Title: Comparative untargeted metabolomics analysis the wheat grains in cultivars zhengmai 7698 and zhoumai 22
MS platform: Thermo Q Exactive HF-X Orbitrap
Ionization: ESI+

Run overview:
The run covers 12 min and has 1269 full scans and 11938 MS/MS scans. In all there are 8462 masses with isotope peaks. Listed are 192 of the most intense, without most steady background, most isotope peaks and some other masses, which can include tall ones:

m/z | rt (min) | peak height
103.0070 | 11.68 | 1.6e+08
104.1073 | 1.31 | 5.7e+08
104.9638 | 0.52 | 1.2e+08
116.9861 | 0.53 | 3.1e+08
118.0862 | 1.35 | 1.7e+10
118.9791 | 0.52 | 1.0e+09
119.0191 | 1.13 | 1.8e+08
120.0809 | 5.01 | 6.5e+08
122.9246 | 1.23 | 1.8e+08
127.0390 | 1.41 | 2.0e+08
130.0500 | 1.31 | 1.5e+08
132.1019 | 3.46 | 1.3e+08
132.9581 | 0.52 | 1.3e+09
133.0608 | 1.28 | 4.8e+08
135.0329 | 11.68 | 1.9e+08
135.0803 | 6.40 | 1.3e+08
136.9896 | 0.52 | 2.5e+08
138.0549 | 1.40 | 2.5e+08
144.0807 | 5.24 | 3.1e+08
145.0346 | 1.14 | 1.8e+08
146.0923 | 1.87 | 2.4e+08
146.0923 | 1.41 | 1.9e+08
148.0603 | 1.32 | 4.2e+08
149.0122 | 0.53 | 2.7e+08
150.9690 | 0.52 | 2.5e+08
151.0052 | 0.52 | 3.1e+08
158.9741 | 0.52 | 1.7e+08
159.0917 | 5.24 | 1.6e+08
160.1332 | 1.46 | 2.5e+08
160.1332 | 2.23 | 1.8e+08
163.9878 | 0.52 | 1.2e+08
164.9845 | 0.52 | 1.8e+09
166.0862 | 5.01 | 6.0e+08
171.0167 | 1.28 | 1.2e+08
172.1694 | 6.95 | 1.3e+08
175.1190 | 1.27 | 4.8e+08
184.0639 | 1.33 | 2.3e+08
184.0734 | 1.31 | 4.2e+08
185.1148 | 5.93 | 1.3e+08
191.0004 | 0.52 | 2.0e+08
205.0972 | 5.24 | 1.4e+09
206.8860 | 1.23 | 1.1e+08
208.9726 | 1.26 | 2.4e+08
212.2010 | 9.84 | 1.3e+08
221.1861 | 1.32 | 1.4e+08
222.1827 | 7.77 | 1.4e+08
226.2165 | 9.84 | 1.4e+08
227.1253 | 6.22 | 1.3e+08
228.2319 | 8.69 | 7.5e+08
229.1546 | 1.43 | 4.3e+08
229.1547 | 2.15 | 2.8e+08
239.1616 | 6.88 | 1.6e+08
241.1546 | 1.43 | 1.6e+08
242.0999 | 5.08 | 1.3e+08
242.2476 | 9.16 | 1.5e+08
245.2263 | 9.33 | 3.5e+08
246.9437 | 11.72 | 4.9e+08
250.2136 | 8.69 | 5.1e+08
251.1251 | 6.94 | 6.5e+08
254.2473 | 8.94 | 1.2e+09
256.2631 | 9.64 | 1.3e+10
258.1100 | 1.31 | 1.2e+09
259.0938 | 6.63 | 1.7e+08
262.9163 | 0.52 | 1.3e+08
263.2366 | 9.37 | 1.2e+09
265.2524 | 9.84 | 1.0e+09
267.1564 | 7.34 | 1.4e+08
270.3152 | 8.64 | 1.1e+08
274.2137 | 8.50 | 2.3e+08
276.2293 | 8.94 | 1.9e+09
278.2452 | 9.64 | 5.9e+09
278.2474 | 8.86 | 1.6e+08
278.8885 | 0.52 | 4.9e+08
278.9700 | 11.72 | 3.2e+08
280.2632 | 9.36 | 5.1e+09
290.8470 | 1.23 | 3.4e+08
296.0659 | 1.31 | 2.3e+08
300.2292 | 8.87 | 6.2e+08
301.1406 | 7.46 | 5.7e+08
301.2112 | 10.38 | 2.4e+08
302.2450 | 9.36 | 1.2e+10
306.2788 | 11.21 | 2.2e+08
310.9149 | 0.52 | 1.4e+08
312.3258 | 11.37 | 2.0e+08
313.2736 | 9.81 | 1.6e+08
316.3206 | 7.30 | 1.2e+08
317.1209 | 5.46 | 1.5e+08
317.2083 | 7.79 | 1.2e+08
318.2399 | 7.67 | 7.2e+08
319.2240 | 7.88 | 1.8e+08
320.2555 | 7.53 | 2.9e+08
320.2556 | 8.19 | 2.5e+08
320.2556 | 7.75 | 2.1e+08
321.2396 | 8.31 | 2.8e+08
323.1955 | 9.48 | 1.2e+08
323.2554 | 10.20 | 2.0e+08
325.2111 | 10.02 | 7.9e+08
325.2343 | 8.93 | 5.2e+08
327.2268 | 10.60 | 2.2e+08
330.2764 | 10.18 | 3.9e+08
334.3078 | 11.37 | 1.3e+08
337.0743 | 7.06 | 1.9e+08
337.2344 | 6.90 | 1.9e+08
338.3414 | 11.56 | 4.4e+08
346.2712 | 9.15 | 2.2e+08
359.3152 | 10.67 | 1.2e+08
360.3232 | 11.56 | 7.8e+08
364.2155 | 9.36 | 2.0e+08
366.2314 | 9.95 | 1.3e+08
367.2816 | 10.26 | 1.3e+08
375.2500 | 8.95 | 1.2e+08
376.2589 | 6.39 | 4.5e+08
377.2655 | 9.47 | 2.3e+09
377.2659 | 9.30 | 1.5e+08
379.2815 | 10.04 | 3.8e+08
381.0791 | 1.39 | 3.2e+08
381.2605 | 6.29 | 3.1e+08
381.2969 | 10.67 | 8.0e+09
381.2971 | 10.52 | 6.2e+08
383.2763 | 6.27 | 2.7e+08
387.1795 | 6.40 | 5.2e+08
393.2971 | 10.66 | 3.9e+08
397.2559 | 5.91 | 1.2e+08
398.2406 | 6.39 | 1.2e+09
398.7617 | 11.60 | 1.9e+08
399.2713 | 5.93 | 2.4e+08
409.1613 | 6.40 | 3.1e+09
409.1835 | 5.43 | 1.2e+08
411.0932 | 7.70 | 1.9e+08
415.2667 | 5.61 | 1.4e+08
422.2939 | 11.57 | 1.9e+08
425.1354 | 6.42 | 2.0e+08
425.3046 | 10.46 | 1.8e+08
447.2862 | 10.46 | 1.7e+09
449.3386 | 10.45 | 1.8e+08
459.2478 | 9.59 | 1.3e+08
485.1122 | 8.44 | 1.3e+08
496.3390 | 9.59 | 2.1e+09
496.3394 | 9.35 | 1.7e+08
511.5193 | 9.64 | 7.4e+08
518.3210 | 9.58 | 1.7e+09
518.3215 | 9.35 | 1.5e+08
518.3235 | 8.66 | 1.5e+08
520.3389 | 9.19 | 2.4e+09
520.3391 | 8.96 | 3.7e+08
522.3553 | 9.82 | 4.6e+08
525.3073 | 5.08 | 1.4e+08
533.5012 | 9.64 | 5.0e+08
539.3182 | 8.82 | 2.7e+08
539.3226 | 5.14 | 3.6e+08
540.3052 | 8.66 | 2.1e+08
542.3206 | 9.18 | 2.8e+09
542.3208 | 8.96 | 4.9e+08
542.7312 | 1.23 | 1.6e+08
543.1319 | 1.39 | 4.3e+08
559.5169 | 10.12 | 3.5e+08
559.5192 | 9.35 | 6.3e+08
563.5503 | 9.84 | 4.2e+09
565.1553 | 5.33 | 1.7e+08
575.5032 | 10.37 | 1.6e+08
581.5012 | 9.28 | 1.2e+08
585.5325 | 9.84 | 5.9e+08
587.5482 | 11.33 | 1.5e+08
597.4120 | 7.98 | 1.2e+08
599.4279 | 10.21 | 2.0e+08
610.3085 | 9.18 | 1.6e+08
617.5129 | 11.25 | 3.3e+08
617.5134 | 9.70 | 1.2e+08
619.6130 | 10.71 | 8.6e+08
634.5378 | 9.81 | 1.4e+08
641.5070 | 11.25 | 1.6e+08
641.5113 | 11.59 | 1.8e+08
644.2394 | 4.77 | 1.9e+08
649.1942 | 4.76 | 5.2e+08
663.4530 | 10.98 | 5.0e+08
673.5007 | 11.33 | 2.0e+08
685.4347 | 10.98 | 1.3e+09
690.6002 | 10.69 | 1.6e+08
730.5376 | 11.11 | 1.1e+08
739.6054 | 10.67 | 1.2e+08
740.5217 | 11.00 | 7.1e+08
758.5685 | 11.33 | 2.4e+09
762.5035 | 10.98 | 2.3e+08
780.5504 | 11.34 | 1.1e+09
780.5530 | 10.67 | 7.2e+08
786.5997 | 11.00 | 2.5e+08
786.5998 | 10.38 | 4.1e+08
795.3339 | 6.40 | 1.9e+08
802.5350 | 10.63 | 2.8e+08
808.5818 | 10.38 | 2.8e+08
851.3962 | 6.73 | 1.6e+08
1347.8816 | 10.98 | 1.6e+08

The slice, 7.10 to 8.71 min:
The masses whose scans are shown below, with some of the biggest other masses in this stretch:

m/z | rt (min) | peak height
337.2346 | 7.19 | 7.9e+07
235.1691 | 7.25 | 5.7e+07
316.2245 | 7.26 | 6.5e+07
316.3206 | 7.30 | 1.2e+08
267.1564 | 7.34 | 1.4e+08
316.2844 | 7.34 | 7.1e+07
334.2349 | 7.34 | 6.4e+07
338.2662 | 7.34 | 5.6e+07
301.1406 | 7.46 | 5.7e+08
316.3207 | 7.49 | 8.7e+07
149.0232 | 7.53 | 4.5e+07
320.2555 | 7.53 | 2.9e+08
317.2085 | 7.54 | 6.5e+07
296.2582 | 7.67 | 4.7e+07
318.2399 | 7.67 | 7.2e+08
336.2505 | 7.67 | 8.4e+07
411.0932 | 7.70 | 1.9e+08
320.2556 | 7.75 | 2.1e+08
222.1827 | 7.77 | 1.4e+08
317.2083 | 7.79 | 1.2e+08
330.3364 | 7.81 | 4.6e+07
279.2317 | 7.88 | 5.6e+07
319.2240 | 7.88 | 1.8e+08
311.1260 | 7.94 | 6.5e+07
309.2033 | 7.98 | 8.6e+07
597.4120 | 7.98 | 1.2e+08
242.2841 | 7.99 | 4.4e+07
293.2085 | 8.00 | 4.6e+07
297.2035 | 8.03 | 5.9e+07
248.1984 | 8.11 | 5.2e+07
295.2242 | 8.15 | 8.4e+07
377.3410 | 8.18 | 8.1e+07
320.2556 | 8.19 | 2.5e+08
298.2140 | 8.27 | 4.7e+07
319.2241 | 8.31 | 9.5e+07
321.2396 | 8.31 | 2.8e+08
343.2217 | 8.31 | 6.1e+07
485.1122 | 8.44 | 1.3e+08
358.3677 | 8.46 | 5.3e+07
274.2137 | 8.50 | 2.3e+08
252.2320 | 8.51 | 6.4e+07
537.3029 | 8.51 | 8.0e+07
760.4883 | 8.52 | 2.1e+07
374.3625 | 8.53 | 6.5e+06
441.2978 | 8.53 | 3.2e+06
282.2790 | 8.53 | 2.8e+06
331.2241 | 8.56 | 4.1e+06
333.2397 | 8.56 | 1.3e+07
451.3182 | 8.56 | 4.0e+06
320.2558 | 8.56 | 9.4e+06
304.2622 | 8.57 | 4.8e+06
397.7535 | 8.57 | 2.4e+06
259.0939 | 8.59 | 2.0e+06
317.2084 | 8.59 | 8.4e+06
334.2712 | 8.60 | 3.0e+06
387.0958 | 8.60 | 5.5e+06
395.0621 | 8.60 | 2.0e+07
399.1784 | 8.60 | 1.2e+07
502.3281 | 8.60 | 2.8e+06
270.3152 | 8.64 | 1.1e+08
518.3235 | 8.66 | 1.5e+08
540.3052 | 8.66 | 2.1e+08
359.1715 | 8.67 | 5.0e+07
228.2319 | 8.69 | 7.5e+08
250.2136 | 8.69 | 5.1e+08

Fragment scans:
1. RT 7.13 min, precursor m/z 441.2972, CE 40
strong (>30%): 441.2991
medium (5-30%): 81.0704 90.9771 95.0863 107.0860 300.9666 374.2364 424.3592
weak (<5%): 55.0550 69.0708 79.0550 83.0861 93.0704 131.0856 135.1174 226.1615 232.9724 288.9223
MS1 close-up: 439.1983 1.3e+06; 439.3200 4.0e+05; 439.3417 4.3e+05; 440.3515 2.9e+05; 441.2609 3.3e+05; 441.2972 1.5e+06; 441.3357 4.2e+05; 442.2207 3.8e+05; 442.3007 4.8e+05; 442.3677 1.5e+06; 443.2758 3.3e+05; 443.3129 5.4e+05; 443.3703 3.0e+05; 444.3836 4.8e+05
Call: Small ions: 135.1174 C10H15+, 131.0856 C10H11+, 107.0860 C8H11+, 95.0863 C7H11+, 93.0704 C7H9+, 83.0861 C6H11+, 81.0704 C6H9+, 79.0550 C6H7+, 69.0708 C5H9+, 55.0550 C4H7+.

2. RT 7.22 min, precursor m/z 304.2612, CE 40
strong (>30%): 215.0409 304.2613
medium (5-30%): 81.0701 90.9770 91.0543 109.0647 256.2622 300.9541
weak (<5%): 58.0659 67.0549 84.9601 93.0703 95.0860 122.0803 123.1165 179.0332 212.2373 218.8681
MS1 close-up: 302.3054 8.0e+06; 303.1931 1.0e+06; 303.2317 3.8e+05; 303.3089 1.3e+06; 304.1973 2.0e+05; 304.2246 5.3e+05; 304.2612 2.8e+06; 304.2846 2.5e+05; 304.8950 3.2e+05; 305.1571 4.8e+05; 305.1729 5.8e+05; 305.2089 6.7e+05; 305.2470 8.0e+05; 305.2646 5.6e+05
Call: Composition C18H35NNaO+; not identified further. Another ion of the same compound would help confirm this.

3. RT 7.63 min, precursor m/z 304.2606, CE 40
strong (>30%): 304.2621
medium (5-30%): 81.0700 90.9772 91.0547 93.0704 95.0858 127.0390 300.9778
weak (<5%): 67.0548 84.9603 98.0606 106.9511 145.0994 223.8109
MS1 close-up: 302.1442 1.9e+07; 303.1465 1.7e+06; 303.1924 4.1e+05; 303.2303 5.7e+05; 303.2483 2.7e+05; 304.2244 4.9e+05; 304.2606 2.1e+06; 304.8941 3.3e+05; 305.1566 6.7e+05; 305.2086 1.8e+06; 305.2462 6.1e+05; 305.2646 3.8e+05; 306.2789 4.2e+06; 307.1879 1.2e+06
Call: Composition C18H35NNaO+; not identified further. Another ion of the same compound would help confirm this.

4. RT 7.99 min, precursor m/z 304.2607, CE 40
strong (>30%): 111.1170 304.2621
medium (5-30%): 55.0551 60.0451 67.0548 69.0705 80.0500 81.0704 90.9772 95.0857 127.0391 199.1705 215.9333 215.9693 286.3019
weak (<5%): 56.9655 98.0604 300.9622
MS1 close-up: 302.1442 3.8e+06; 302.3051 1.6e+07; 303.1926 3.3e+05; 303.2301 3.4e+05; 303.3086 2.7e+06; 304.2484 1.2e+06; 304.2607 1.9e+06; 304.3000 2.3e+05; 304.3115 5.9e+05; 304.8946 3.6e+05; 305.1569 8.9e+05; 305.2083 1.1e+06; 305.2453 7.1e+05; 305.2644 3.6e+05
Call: Composition C18H35NNaO+; not identified further. Another ion of the same compound would help confirm this.
Fragment ions:
- 55.0551 C4H7+
- 60.0451 C2H6NO+
- 67.0548 C5H7+
- 69.0705 C5H9+
- 80.0500 C5H6N+
- 81.0704 C6H9+
- 95.0857 C7H11+
- 98.0604 C5H8NO+
- 111.1170 C8H15+ (loss of C10H20NNaO)
- 304.2621 C18H35NNaO+ precursor

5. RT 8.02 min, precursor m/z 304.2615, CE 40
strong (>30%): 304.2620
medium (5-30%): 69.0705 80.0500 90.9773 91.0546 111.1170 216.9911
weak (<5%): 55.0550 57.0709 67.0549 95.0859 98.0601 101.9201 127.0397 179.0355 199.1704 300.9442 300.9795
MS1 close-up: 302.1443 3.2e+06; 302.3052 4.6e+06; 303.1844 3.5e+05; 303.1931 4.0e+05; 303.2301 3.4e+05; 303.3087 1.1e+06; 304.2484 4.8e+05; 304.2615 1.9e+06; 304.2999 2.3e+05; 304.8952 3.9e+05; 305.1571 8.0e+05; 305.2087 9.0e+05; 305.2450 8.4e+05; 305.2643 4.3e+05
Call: Small ions: 111.1170 C8H15+, 95.0859 C7H11+, 91.0546 C7H7+, 80.0500 C5H6N+, 69.0705 C5H9+, 67.0549 C5H7+, 57.0709 C4H9+, 55.0550 C4H7+.

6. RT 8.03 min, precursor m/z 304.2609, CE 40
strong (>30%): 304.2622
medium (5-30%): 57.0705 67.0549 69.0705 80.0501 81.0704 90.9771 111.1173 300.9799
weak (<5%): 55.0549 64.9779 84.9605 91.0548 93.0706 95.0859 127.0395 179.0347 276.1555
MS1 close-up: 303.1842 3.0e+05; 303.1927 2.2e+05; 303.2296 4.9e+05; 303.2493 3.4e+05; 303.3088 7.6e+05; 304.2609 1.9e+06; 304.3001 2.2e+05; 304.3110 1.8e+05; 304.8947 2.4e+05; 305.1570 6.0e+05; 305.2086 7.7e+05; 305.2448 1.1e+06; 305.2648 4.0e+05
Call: Small ions: 111.1173 C8H15+, 95.0859 C7H11+, 93.0706 C7H9+, 91.0548 C7H7+, 81.0704 C6H9+, 80.0501 C5H6N+, 69.0705 C5H9+, 67.0549 C5H7+, 57.0705 C4H9+, 55.0549 C4H7+.

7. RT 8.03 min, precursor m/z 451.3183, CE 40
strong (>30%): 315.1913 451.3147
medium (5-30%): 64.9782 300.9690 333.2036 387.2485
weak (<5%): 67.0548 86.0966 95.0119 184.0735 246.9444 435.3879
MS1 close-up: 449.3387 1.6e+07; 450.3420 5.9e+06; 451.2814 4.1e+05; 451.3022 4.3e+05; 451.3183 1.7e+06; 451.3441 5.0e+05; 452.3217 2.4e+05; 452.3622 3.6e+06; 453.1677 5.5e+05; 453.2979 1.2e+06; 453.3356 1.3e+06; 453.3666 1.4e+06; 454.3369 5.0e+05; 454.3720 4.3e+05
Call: Small ions: 86.0966 C5H12N+, 67.0548 C5H7+.

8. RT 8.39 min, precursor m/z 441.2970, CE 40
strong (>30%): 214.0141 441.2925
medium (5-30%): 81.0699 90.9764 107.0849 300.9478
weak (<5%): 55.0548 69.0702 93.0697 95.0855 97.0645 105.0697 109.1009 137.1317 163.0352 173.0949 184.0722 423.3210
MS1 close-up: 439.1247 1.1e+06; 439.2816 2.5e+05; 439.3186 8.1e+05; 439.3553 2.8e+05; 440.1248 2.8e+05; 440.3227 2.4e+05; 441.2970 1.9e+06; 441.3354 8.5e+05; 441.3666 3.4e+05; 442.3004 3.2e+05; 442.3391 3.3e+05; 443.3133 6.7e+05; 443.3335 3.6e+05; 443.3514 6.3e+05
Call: Small ions: 109.1009 C8H13+, 105.0697 C8H9+, 95.0855 C7H11+, 93.0697 C7H9+, 81.0699 C6H9+, 69.0702 C5H9+, 55.0548 C4H7+.

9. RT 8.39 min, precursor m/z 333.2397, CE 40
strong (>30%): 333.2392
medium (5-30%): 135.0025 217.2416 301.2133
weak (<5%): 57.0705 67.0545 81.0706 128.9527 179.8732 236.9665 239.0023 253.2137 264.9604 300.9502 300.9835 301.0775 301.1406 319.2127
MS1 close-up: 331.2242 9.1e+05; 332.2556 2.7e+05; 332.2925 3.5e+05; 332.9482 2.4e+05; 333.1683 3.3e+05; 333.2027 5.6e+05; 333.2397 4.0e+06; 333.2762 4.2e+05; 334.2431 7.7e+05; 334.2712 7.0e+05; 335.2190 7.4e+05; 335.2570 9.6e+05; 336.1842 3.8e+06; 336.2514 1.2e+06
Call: Composition C19H34NaO3+; not identified further. Another ion of the same compound would help confirm this.

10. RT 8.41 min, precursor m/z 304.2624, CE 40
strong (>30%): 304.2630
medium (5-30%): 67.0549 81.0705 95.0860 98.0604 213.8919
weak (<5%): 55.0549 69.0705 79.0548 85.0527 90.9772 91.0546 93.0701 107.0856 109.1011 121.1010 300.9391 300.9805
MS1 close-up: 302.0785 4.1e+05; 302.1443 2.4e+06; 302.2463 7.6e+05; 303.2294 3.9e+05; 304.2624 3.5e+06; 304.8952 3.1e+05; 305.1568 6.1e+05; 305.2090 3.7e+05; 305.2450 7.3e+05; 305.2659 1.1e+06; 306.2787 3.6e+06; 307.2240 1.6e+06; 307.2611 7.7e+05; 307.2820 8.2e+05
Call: Tentative composition C18H35NNaO+. Another ion of the same compound would help confirm this.
Fragment ions:
- 55.0549 C4H7+
- 67.0549 C5H7+
- 69.0705 C5H9+
- 79.0548 C6H7+
- 81.0705 C6H9+
- 91.0546 C7H7+
- 93.0701 C7H9+
- 95.0860 C7H11+
- 98.0604 C5H8NO+
- 107.0856 C8H11+
- 109.1011 C8H13+ (loss of C10H22NNaO)
- 121.1010 C9H13+
- 304.2630 C18H35NNaO+ precursor

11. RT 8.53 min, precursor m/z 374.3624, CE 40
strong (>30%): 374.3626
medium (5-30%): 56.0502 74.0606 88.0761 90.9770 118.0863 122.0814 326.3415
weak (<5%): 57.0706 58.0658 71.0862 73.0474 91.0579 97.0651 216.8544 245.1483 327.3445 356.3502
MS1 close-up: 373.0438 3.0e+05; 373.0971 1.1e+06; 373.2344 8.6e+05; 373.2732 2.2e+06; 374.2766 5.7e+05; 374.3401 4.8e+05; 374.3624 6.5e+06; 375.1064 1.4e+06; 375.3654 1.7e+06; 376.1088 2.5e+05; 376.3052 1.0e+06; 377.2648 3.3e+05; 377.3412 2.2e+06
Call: [M+H]+ of C22H47NO3; a weak lead is N,N-bis(2-hydroxyethyl)octadecan-1-amine oxide, CCCCCCCCCCCCCCCCCC[N+]([O-])(CCO)CCO or something close to it. Likely class: Organonitrogen compounds.
Fragment ions:
- 56.0502 C3H6N+
- 57.0706 C4H9+
- 58.0658 C3H8N+
- 71.0862 C5H11+
- 74.0606 C3H8NO+
- 88.0761 C4H10NO+
- 97.0651 C6H9O+
- 118.0863 C5H12NO2+
- 122.0814 C4H12NO3+
- 326.3415 C21H44NO+ (loss of CH4O2)
- 374.3626 C22H48NO3+ precursor

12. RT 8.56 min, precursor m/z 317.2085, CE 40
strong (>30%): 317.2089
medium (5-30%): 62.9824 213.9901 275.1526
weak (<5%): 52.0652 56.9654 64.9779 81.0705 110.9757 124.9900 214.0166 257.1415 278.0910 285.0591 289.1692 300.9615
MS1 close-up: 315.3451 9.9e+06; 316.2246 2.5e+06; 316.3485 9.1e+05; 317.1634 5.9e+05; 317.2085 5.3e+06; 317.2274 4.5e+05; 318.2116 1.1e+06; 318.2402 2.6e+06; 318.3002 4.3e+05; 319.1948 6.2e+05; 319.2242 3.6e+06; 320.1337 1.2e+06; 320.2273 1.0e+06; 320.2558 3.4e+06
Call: Composition C18H30NaO3+; not identified further. Another ion of the same compound would help confirm this.

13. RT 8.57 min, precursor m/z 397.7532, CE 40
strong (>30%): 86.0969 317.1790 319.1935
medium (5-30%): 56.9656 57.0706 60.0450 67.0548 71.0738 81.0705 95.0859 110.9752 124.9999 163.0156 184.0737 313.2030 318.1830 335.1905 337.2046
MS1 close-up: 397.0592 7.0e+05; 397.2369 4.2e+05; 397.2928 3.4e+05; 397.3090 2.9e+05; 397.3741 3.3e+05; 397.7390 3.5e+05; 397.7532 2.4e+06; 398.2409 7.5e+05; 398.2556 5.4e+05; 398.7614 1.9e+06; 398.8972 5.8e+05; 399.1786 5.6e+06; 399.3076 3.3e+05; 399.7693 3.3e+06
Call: Small ions: 95.0859 C7H11+, 86.0969 C5H12N+, 81.0705 C6H9+, 67.0548 C5H7+, 60.0450 C2H6NO+, 57.0706 C4H9+. The spectrum may be mixed.

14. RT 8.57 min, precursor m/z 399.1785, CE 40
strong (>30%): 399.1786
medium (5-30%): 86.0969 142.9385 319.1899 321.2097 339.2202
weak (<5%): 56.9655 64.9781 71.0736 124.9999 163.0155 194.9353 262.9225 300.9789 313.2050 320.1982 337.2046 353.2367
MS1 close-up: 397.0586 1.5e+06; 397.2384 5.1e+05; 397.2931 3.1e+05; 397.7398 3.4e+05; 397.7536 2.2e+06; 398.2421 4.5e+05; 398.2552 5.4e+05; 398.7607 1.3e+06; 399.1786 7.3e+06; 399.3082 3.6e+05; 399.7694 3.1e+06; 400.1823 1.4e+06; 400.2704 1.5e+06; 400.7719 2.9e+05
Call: Small ions: 86.0969 C5H12N+.

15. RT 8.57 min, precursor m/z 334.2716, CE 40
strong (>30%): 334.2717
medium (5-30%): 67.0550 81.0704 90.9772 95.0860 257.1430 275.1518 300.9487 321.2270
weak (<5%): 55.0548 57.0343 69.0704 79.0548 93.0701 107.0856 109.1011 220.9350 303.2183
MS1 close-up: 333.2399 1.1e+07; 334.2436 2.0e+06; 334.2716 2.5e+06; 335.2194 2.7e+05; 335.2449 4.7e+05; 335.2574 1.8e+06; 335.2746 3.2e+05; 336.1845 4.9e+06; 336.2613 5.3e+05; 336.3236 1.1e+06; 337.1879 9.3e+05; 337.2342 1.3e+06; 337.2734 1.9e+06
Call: Small ions: 109.1011 C8H13+, 107.0856 C8H11+, 95.0860 C7H11+, 93.0701 C7H9+, 81.0704 C6H9+, 79.0548 C6H7+, 69.0704 C5H9+, 67.0550 C5H7+, 57.0343 C3H5O+, 55.0548 C4H7+.

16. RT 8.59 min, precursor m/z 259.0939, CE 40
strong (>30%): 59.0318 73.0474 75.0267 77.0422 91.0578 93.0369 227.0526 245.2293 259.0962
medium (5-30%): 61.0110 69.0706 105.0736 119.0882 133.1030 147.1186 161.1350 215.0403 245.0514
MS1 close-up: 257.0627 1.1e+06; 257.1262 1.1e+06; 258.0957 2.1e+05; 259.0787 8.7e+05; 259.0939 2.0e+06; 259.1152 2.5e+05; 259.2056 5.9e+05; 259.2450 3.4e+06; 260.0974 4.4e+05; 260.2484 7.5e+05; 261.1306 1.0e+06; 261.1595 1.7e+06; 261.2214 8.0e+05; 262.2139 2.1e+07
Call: Small ions: 69.0706 C5H9+. The spectrum may be mixed.

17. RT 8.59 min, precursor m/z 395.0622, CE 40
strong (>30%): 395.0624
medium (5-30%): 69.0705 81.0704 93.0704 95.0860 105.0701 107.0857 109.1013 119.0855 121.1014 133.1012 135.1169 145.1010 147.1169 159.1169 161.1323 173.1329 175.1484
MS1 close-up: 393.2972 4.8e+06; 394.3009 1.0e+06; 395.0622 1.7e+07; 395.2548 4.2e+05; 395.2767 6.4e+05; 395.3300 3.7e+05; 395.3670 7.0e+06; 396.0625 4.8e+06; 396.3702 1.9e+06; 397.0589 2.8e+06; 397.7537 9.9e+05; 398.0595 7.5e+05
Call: Small ions: 173.1329 C13H17+, 161.1323 C12H17+, 159.1169 C12H15+, 147.1169 C11H15+, 145.1010 C11H13+, 135.1169 C10H15+, 133.1012 C10H13+, 121.1014 C9H13+, 119.0855 C9H11+, 109.1013 C8H13+, 107.0857 C8H11+, 105.0701 C8H9+, 95.0860 C7H11+, 93.0704 C7H9+, 81.0704 C6H9+, 69.0705 C5H9+. Tentative formulas, best first: C14H19O11S+, score 0.17; C18H19O6S2+, score 0.14; C22H20BrO2+, score 0.13.

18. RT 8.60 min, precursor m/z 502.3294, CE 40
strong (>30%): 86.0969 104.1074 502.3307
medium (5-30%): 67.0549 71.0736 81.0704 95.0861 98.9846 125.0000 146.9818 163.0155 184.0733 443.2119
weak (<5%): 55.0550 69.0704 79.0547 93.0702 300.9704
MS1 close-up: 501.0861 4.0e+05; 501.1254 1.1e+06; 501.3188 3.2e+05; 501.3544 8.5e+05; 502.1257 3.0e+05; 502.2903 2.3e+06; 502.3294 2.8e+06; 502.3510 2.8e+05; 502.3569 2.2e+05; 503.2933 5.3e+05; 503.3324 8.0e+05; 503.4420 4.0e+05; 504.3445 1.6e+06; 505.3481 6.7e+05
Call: Tentative composition C26H49NO6P+. The spectrum may be mixed.
Fragment ions:
- 55.0550 C4H7+
- 67.0549 C5H7+
- 69.0704 C5H9+
- 79.0547 C6H7+
- 81.0704 C6H9+
- 86.0969 C5H12N+
- 93.0702 C7H9+
- 95.0861 C7H11+
- 98.9846 H4O4P+
- 104.1074 C5H14NO+
- 125.0000 C2H6O4P+
- 163.0155 C5H8O4P+
- 184.0733 C5H15NO4P+
- 502.3307 C26H49NO6P+ precursor

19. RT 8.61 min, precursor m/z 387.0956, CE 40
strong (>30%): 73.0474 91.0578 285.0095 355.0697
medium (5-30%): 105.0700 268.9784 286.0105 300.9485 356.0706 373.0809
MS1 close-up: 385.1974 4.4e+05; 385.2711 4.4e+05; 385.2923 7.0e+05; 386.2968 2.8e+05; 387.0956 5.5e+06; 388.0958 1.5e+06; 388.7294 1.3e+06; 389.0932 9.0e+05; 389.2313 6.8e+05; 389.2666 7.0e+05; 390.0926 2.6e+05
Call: Reads as siloxane background ion.

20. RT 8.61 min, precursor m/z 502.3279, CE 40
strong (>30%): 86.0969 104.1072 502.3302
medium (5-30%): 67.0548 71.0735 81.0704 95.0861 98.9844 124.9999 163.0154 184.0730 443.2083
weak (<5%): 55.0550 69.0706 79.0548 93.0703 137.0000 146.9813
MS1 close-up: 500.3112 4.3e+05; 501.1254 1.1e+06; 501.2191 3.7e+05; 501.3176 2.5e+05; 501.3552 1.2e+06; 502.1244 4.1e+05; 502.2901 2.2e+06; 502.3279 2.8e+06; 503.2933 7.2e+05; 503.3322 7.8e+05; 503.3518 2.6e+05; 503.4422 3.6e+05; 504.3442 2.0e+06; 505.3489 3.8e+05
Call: Tentative composition C26H49NO6P+.
Fragment ions:
- 55.0550 C4H7+
- 67.0548 C5H7+
- 69.0706 C5H9+
- 79.0548 C6H7+
- 81.0704 C6H9+
- 86.0969 C5H12N+
- 93.0703 C7H9+
- 95.0861 C7H11+
- 98.9844 H4O4P+
- 104.1072 C5H14NO+
- 124.9999 C2H6O4P+
- 137.0000 C3H6O4P+
- 163.0154 C5H8O4P+
- 184.0730 C5H15NO4P+
- 502.3302 C26H49NO6P+ precursor

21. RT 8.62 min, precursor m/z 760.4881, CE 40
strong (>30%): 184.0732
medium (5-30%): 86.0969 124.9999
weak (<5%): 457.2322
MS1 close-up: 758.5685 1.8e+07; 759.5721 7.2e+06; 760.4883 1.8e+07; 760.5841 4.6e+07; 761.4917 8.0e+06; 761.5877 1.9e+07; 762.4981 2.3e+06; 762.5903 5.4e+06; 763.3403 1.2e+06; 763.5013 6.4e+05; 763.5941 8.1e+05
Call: Tentative composition C41H72NNaO8P+. Likely class: Glycerophospholipids. This scan alone may not settle the call. The spectrum may be mixed.
Fragment ions:
- 86.0969 C5H12N+
- 457.2322 C21H39NaO7P+

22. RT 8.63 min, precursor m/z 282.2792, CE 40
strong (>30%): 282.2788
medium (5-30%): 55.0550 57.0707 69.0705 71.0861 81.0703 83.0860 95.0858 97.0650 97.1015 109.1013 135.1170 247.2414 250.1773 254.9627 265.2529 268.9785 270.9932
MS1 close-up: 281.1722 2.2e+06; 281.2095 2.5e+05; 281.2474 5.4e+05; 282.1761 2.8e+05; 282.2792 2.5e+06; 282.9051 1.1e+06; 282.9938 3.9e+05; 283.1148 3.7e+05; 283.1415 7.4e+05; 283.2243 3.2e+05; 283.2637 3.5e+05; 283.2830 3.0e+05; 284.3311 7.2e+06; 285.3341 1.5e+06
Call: Composition C18H36NO+; not identified further. Likely class: Fatty Acyls.
Fragment ions:
- 55.0550 C4H7+
- 57.0707 C4H9+
- 69.0705 C5H9+
- 71.0861 C5H11+
- 81.0703 C6H9+
- 83.0860 C6H11+ (loss of C12H25NO)
- 95.0858 C7H11+ (loss of C11H25NO)
- 97.0650 C6H9O+ (loss of C12H27N)
- 97.1015 C7H13+ (loss of C11H23NO)
- 109.1013 C8H13+ (loss of C10H23NO)
- 135.1170 C10H15+
- 247.2414 C18H31+ (loss of H2O + NH3)
- 265.2529 C18H33O+ (loss of NH3)
- 282.2788 C18H36NO+ precursor

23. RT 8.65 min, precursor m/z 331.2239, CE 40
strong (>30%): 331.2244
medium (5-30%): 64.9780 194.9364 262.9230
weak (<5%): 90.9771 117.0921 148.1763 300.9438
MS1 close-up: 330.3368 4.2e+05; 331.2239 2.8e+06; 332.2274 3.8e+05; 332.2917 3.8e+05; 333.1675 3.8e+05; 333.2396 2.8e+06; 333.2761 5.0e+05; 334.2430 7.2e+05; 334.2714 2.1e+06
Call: Tentative composition C19H32NaO3+. Another ion of the same compound would help confirm this.

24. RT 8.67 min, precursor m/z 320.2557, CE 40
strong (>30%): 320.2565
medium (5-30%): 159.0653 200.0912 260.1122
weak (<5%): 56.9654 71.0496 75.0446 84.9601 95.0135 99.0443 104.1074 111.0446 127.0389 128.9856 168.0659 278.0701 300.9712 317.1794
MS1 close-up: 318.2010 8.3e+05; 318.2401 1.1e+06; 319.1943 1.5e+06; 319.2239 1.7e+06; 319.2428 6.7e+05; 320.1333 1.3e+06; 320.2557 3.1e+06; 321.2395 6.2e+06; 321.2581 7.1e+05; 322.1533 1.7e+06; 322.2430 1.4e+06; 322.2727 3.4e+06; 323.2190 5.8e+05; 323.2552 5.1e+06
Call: Small ions: 111.0446 C6H7O2+, 104.1074 C5H14NO+, 99.0443 C5H7O2+, 95.0135 C5H3O2+, 75.0446 C3H7O2+, 71.0496 C4H7O+.

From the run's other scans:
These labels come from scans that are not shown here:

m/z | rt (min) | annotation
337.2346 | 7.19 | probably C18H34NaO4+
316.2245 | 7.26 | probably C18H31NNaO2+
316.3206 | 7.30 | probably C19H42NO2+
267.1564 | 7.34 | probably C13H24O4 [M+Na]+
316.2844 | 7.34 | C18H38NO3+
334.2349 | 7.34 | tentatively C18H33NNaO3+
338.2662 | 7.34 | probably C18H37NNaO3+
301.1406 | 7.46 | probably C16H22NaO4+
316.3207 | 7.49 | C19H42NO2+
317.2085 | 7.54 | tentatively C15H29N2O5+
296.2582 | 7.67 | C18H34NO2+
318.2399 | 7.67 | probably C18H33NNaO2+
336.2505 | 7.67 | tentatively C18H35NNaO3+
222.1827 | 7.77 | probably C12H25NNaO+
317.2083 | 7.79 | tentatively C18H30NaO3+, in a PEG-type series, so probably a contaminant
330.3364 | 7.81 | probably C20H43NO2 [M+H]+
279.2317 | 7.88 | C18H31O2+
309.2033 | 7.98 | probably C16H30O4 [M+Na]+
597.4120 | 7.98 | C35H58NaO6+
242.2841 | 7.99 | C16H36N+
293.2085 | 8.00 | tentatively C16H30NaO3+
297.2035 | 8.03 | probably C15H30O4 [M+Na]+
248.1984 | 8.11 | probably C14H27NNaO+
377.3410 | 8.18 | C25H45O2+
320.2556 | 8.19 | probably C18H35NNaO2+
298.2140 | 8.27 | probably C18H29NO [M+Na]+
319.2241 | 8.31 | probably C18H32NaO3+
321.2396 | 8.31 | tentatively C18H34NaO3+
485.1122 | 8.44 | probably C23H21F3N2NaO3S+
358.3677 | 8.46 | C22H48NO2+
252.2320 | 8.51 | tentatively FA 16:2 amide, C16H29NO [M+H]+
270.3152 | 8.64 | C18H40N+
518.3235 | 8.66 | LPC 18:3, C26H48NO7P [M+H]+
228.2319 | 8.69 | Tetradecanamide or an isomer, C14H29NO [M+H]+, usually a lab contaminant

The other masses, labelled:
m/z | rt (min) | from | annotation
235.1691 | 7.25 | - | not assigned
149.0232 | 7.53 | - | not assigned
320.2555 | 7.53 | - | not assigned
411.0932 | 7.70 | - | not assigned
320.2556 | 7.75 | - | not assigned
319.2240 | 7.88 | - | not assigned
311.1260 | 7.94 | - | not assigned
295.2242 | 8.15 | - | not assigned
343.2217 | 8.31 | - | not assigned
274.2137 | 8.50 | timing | probably [M+Na]+ of the molecule that gives 252.2320 (tentatively FA 16:2 amide)
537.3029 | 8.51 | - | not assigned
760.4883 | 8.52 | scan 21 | tentatively C41H72NNaO8P+ (the spectrum may be mixed)
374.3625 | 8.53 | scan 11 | tentatively N,N-bis(2-hydroxyethyl)octadecan-1-amine oxide or an isomer, C22H47NO3 [M+H]+, usually a lab contaminant
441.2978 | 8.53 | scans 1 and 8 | not assigned
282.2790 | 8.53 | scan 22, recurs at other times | C18H36NO+ (perhaps background, or a peak's tail)
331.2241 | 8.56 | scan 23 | tentatively C19H32NaO3+
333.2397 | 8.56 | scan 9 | probably C19H34NaO3+
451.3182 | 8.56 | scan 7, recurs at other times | not assigned (perhaps background, or a peak's tail)
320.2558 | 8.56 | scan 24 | not assigned
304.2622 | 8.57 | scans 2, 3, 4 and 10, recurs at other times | probably C18H35NNaO+ (perhaps background, or a peak's tail)
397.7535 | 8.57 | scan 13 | not assigned
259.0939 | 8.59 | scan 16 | not assigned
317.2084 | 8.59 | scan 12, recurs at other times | probably C18H30NaO3+ (perhaps background, or a peak's tail)
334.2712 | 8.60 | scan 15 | not assigned
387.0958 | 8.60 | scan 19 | probably a siloxane background ion
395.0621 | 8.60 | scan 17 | not assigned
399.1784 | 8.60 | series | likely an ethoxylated polymer, one of a series 44.026 Da apart in neutral mass
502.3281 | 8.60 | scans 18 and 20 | tentatively C26H49NO6P+ (the spectrum may be mixed)
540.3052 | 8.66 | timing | probably [M+Na]+ of the molecule that gives 518.3235 (LPC 18:3)
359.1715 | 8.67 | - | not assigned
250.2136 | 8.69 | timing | probably [M+Na]+ of the molecule that gives 228.2319 (Tetradecanamide or an isomer), usually a lab contaminant

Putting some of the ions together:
- At 8.51 min, 2 masses probably come from one molecule, tentatively FA 16:2 amide (C16H29NO): 252.2320 [M+H]+ and 274.2137 [M+Na]+.
- At 8.66 min, 2 masses probably come from one molecule, LPC 18:3 (C26H48NO7P): 518.3235 [M+H]+ and 540.3052 [M+Na]+.
- At 8.69 min, 2 masses probably come from one molecule, Tetradecanamide or an isomer (C14H29NO), usually a lab contaminant: 228.2319 [M+H]+ and 250.2136 [M+Na]+.